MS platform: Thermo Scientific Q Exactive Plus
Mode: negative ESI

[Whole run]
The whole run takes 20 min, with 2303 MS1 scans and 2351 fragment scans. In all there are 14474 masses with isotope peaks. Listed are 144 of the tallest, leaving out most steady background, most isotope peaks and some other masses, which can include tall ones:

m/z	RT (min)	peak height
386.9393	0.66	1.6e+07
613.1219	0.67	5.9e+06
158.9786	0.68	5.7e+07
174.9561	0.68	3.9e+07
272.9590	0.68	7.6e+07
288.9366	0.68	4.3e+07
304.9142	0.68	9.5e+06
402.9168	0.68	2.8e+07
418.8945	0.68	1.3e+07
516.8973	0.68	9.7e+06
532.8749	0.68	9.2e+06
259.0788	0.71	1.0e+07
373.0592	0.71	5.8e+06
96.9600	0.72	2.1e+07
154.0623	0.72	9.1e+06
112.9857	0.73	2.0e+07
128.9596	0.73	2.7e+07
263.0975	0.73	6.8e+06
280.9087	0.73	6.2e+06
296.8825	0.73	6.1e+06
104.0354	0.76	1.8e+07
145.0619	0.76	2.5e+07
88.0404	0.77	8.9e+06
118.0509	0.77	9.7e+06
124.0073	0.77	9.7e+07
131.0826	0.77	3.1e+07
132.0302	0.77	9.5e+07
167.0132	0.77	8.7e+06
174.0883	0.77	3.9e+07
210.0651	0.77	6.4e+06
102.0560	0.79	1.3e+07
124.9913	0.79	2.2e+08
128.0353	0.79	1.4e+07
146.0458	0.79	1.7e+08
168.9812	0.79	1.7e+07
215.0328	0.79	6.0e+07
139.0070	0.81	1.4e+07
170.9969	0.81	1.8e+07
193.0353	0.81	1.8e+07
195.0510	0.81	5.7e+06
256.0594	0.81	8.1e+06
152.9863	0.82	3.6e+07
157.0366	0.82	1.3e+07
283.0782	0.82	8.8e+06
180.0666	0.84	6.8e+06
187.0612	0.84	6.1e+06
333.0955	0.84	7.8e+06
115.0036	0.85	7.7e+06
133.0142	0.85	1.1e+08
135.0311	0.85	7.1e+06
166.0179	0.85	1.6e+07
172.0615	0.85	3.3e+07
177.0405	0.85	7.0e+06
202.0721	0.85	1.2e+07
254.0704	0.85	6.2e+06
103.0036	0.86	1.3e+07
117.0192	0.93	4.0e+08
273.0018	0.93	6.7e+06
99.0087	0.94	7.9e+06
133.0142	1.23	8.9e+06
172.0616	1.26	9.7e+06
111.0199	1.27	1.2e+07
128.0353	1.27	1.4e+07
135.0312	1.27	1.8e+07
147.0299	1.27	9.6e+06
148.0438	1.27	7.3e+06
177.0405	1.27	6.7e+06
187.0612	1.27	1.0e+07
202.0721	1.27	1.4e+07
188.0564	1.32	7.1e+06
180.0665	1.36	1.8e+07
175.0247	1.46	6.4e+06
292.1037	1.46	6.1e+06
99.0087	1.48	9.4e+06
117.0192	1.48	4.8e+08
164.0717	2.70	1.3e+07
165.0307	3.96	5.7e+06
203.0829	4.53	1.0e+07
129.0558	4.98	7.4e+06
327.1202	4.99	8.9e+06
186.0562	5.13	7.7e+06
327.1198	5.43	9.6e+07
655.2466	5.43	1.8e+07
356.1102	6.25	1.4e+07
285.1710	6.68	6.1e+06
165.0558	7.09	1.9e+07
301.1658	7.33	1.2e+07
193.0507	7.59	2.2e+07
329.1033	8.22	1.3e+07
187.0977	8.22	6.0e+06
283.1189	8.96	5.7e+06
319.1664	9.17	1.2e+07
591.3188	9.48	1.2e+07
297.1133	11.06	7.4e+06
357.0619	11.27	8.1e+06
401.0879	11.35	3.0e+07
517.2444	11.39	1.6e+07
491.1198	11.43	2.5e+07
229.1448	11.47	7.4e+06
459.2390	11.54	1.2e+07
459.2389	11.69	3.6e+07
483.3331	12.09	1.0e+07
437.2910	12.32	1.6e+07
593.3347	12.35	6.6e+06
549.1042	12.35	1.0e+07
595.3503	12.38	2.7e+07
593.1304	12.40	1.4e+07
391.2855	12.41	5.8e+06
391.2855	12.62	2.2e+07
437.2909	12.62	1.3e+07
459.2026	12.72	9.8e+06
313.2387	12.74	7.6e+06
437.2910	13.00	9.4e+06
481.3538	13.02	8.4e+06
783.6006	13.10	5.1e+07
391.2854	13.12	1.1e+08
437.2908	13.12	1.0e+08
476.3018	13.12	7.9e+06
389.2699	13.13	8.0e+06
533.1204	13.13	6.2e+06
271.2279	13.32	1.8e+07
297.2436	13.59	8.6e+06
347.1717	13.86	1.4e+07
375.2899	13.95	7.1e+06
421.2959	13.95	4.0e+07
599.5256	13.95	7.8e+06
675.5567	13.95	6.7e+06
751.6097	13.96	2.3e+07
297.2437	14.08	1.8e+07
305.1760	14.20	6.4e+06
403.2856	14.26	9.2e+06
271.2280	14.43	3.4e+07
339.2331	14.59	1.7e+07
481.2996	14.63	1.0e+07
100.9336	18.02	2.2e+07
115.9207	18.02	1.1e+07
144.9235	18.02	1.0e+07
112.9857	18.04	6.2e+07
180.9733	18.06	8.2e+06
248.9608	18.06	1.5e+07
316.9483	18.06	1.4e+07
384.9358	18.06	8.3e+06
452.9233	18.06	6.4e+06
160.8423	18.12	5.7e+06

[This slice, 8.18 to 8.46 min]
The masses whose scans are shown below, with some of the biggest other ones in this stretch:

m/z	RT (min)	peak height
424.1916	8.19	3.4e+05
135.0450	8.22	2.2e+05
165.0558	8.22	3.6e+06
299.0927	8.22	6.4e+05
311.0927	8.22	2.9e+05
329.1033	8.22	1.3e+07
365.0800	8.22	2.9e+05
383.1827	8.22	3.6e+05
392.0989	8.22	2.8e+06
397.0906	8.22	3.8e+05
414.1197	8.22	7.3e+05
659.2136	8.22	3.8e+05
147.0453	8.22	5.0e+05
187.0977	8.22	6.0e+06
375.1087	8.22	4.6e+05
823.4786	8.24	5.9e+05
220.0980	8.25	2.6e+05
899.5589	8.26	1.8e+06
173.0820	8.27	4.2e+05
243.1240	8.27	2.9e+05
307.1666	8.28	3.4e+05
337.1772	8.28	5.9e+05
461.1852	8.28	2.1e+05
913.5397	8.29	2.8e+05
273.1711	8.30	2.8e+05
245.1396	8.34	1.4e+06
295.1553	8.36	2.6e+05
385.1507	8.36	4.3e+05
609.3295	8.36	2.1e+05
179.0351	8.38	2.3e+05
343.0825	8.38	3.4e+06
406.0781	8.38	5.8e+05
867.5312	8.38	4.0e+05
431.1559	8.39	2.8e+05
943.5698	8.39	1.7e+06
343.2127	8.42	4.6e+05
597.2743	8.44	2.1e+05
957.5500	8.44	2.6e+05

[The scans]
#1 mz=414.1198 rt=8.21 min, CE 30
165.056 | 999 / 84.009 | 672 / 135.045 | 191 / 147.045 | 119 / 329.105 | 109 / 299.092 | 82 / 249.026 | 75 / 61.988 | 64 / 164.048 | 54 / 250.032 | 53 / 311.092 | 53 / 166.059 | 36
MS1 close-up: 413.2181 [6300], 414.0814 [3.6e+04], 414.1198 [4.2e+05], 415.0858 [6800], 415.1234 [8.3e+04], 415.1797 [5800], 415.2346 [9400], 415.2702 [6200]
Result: Best ion formula, uncertain: C21H20NO8-.
Peak assignments: 84.009 C3H2NO2-; 135.045 C8H7O2-; 147.045 C9H7O2-; 165.056 C9H9O3-; 299.092 C17H15O5-; 311.092 C18H15O5-

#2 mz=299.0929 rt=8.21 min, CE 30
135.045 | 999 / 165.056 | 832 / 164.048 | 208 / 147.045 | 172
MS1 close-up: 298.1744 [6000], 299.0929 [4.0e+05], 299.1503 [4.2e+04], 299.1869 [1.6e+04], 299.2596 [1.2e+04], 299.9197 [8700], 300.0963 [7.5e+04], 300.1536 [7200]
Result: The ion is C17H15O5-.
Peak assignments: 135.045 C8H7O2-; 147.045 C9H7O2-; 164.048 C9H8O3-•; 165.056 C9H9O3-

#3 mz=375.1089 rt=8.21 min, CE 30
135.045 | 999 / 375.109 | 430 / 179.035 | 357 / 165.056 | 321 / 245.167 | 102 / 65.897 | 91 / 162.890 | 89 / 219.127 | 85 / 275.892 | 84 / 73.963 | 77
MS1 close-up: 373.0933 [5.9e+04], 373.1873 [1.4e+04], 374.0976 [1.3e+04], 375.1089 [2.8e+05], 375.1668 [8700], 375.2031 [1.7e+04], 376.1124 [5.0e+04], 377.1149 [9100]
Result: Best ion formula, uncertain: C19H19O8-.
Peak assignments: 135.045 C8H7O2-; 165.056 C9H9O3-; 179.035 C9H7O4-; 375.109 C19H19O8- precursor

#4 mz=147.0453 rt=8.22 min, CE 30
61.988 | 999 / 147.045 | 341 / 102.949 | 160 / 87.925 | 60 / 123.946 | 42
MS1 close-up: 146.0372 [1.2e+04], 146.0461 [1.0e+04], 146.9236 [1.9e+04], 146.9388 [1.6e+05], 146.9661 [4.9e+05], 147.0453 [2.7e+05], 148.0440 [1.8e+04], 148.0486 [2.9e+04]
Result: Comes out with scan 1, which has this ion among its fragments, so it may be a piece broken off in the ion source. Without that clue: Best ion formula, uncertain: C9H7O2-. Some main peaks are unassigned, so the spectrum may be mixed. The spectrum may be mixed.

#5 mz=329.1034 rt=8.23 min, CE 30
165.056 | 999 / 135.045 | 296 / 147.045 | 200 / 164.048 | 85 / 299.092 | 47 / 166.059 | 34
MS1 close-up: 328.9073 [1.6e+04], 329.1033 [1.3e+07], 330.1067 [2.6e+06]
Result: Appears at about the same time as scan 3, and the two masses fit one molecule, C18H18O6, as [M+HCOO]- there and [M-H]- here. That would make the ion C18H17O6-.
Peak assignments: 135.045 C8H7O2-; 147.045 C9H7O2-; 165.056 C9H9O3-; 299.092 C17H15O5- loss of CH2O

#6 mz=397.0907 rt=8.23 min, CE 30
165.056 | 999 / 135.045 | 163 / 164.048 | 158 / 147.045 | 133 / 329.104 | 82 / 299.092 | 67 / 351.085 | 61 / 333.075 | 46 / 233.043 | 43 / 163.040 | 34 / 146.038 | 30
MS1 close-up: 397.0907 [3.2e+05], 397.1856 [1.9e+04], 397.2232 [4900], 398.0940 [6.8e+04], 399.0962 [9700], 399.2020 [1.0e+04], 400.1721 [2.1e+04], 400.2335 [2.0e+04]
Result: Appears at about the same time as scan 5, and together they fit one molecule, C18H18O6, as [M-H]- there and [M-H+HCOONa]- here. So this ion is probably C19H18NaO8-.
Peak assignments: 135.045 C8H7O2-; 147.045 C9H7O2-; 164.048 C9H8O3-•; 165.056 C9H9O3-; 233.043 C10H10NaO5-; 299.092 C17H15O5- loss of C2H3NaO3; 329.104 C18H17O6- loss of CHNaO2; 333.075 C18H14NaO5- loss of CH2O2 + H2O; 351.085 C18H16NaO6- loss of CH2O2

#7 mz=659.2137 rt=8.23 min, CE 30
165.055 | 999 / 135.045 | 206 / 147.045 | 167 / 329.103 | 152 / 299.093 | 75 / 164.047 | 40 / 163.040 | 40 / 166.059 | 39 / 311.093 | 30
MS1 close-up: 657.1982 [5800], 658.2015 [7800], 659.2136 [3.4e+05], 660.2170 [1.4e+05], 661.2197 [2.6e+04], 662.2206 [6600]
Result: Elutes with scan 5, and together they fit one molecule, C18H18O6, as [M-H]- there and [2M-H]- here. That would make the ion C36H35O12-.
Peak assignments: 135.045 C8H7O2-; 147.045 C9H7O2-; 165.055 C9H9O3-; 329.103 C18H17O6-

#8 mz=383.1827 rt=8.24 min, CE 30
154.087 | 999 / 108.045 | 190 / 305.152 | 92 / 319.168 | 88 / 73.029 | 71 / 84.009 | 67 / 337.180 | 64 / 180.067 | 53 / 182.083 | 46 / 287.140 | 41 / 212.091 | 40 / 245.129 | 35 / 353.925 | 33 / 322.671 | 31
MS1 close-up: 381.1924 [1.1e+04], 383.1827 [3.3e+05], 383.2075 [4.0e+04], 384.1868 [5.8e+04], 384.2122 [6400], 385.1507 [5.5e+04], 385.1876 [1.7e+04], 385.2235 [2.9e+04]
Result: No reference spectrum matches. Formula: undetermined.

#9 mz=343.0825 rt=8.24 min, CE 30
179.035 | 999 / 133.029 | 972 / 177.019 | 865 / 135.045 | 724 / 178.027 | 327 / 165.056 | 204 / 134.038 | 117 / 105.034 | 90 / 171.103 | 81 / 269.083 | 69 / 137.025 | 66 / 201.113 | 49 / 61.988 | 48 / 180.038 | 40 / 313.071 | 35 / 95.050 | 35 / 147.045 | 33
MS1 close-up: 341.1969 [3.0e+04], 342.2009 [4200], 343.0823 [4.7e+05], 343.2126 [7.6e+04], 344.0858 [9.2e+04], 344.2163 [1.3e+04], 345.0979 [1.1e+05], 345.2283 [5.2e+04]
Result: The ion is C18H15O7-. Class: Benzodioxanes.
Peak assignments: 105.034 C7H5O-; 133.029 C8H5O2-; 134.038 C8H6O2-•; 135.045 C8H7O2-; 137.025 C7H5O3-; 165.056 C9H9O3-; 177.019 C9H5O4-; 178.027 C9H6O4-•; 179.035 C9H7O4-

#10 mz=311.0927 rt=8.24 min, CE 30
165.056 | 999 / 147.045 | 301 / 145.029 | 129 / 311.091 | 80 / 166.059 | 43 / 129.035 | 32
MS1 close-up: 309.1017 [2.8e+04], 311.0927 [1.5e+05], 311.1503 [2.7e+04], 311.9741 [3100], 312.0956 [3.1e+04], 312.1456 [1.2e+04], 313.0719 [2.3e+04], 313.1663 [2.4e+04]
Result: Appears at about the same time as scan 5, and the two masses fit one molecule, C18H18O6, as [M-H]- there and [M-H-H2O]- here. The ion is then C18H15O5-.
Peak assignments: 145.029 C9H5O2-; 147.045 C9H7O2-; 165.056 C9H9O3-; 311.091 C18H15O5- precursor

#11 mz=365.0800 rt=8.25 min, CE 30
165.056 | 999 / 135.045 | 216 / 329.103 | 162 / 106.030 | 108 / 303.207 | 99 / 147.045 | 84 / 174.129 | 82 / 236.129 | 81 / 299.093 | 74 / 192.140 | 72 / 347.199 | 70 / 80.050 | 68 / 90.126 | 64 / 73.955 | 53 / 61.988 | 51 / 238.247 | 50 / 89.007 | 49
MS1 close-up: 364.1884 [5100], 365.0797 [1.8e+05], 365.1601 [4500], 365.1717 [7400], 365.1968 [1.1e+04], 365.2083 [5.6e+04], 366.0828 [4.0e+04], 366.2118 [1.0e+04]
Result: Elutes with scan 5, and the two masses fit one molecule, C18H18O6, as [M-H]- there and [M+Cl]- here. That would make the ion C18H18ClO6-.
Peak assignments: 135.045 C8H7O2-; 147.045 C9H7O2-; 165.056 C9H9O3-; 299.093 C17H15O5- loss of CH3ClO; 329.103 C18H17O6- loss of HCl
Ranked candidates for C18H18O6 [M+Cl]-: 0.13 Americanol A, OCC=Cc1ccc2c(c1)OC(CO)C(c1ccc(O)c(O)c1)O2; 0.87 other

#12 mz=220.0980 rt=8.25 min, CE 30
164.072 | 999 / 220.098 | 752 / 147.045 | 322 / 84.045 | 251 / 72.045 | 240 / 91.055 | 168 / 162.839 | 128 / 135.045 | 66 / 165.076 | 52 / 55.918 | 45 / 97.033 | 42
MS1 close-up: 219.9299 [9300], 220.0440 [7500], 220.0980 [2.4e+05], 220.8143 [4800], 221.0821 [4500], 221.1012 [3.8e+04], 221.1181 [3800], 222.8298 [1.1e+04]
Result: The ion is C12H14NO3-.
Peak assignments: 72.045 C3H6NO-; 84.045 C4H6NO-; 91.055 C7H7-; 135.045 C8H7O2- loss of C4H7NO; 147.045 C9H7O2- loss of C3H7NO; 164.072 C9H10NO2- loss of C3H4O; 220.098 C12H14NO3- precursor

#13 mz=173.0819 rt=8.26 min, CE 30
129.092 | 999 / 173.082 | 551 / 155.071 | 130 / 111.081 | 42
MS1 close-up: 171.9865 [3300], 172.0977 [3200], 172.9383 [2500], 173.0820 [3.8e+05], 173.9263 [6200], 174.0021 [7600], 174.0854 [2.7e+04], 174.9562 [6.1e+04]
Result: The ion is C8H13O4-.
Peak assignments: 111.081 C7H11O- loss of CH2O3; 129.092 C7H13O2- loss of CO2; 155.071 C8H11O3- loss of H2O; 173.082 C8H13O4- precursor

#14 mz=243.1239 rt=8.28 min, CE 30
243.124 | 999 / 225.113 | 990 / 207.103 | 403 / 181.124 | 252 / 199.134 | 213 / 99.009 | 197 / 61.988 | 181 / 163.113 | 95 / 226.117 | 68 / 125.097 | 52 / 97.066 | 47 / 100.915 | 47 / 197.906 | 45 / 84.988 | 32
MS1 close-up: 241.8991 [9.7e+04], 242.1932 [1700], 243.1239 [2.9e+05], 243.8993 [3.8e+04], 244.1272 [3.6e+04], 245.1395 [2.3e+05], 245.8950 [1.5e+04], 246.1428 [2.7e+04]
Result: Putatively 4-Oxododecanedioic acid (C12H20O5, [M-H]-): O=C(O)CCCCCCCC(=O)CCC(=O)O. Belongs to Organic acids and derivatives / Keto acids and derivatives.
Peak assignments: 99.009 C4H3O3-; 125.097 C8H13O-; 163.113 C11H15O- loss of CH4O4; 181.124 C11H17O2- loss of CH2O3; 199.134 C11H19O3- loss of CO2; 207.103 C12H15O3- loss of 2 H2O; 225.113 C12H17O4- loss of H2O; 243.124 C12H19O5- precursor

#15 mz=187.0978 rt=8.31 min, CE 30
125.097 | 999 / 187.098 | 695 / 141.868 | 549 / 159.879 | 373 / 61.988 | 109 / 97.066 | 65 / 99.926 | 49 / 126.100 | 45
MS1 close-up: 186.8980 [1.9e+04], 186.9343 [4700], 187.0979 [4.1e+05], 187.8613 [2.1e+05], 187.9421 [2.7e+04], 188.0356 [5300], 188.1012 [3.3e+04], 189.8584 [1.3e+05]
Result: The ion is C9H15O4-.

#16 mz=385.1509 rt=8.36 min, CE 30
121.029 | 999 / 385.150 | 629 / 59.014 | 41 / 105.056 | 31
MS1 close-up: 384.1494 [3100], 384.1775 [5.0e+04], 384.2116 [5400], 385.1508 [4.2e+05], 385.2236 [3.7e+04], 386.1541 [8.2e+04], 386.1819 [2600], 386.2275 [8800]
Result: Likely formula C18H26O9 ([M-H]-, ion C18H25O9-). Class: Benzene and substituted derivatives.
Peak assignments: 59.014 C2H3O2-; 121.029 C7H5O2-; 385.150 C18H25O9- precursor
Ranked candidates for C18H26O9 [M-H]-: 0.11 O=C(O)c1ccc(C(=O)OCCOCCOCCOCCOCCO)cc1 (in silico); 0.07 O=C(O)c1ccccc1C(=O)OCCOCCOCCOCCOCCO (in silico); 0.03 O=C(OCCOCCO)c1ccccc1C(=O)OCCOCCOCCO; 0.79 other

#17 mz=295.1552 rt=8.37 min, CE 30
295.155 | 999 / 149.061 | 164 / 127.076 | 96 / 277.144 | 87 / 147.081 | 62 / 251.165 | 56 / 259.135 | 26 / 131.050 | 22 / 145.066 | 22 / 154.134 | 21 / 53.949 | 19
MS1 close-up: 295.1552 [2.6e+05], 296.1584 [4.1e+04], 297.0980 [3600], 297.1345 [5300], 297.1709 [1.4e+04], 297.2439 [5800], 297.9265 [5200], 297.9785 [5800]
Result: Likely formula C16H24O5 ([M-H]-, ion C16H23O5-).
Peak assignments: 127.076 C7H11O2-; 131.050 C9H7O-; 145.066 C10H9O-; 147.081 C10H11O-; 149.061 C9H9O2-; 251.165 C15H23O3- loss of CO2; 259.135 C16H19O3- loss of 2 H2O; 277.144 C16H21O4- loss of H2O; 295.155 C16H23O5- precursor
Ranked candidates for C16H24O5 [M-H]-: 0.13 O=C(O)CCCCC(O)CC(O)CCc1ccc(O)cc1 (in silico); 0.05 CC(O)CCCC(O)C(O)CC1OCc2c(O)cccc21; 0.82 other

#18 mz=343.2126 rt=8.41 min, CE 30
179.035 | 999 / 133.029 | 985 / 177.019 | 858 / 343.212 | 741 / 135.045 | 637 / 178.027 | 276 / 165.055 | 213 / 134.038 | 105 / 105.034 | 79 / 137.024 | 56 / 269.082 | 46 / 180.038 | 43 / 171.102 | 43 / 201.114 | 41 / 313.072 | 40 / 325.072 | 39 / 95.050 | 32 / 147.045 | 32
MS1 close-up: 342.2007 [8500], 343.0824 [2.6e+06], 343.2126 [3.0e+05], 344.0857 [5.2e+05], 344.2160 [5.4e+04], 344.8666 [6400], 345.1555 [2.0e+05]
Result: Likely formula C18H32O6 ([M-H]-, ion C18H31O6-).
Peak assignments: 105.034 C7H5O-; 133.029 C8H5O2-; 134.038 C8H6O2-•; 135.045 C8H7O2-; 137.024 C7H5O3-; 165.055 C9H9O3-; 171.102 C9H15O3-; 179.035 C9H7O4-; 201.114 C10H17O4-; 343.212 C18H31O6- precursor

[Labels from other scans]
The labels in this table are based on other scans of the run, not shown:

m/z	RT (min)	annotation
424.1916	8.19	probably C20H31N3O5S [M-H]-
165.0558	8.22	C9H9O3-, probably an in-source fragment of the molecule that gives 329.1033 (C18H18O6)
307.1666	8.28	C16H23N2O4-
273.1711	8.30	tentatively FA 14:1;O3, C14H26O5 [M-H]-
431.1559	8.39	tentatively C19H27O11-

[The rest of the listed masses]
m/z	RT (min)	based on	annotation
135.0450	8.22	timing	probably an in-source fragment of the molecule that gives 329.1033 (C18H18O6)
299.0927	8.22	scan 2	C17H15O5-
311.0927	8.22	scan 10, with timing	probably [M-H-H2O]- of the molecule that gives 329.1033 (C18H18O6)
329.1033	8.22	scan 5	probably C18H18O6 [M-H]-
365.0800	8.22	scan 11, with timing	probably [M+Cl]- of the molecule that gives 329.1033 (C18H18O6)
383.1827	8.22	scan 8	unknown
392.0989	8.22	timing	probably [M+NO3]- of the molecule that gives 329.1033 (C18H18O6)
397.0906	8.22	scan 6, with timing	probably [M-H+HCOONa]- of the molecule that gives 329.1033 (C18H18O6)
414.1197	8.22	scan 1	tentatively C21H20NO8-
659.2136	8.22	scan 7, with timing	probably [2M-H]- of the molecule that gives 329.1033 (C18H18O6)
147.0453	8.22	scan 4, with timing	C9H7O2-, probably an in-source fragment of the molecule that gives 329.1033 (C18H18O6)
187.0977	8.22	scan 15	probably C9H15O4-
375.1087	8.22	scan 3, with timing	probably [M+HCOO]- of the molecule that gives 329.1033 (C18H18O6)
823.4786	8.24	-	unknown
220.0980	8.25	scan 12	C12H14NO3-
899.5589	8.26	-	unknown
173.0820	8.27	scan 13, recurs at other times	C8H13O4- (perhaps background, or a peak's tail)
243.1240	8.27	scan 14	putatively 4-Oxododecanedioic acid, C12H20O5 [M-H]-
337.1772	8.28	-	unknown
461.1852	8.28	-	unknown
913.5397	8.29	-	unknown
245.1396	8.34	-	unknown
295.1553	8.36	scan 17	probably C16H24O5 [M-H]-
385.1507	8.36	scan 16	probably C18H26O9 [M-H]-
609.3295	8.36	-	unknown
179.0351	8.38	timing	probably an in-source fragment of the molecule that gives 343.0825 (C18H15O7-)
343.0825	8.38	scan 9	C18H15O7-
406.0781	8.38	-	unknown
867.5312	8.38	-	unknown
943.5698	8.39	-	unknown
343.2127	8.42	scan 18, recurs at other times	probably C18H32O6 [M-H]- (perhaps background, or a peak's tail)
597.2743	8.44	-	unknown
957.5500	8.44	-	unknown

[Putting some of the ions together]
- At 8.22 min, 10 masses probably come from one molecule, C18H18O6: 329.1033 [M-H]-, 375.1087 [M+HCOO]-, 365.0800 [M+Cl]-, 392.0989 [M+NO3]-, 397.0906 [M-H+HCOONa]-, 311.0927 [M-H-H2O]-, 659.2136 [2M-H]-, 135.0450 fragment, 147.0453 fragment and 165.0558 fragment.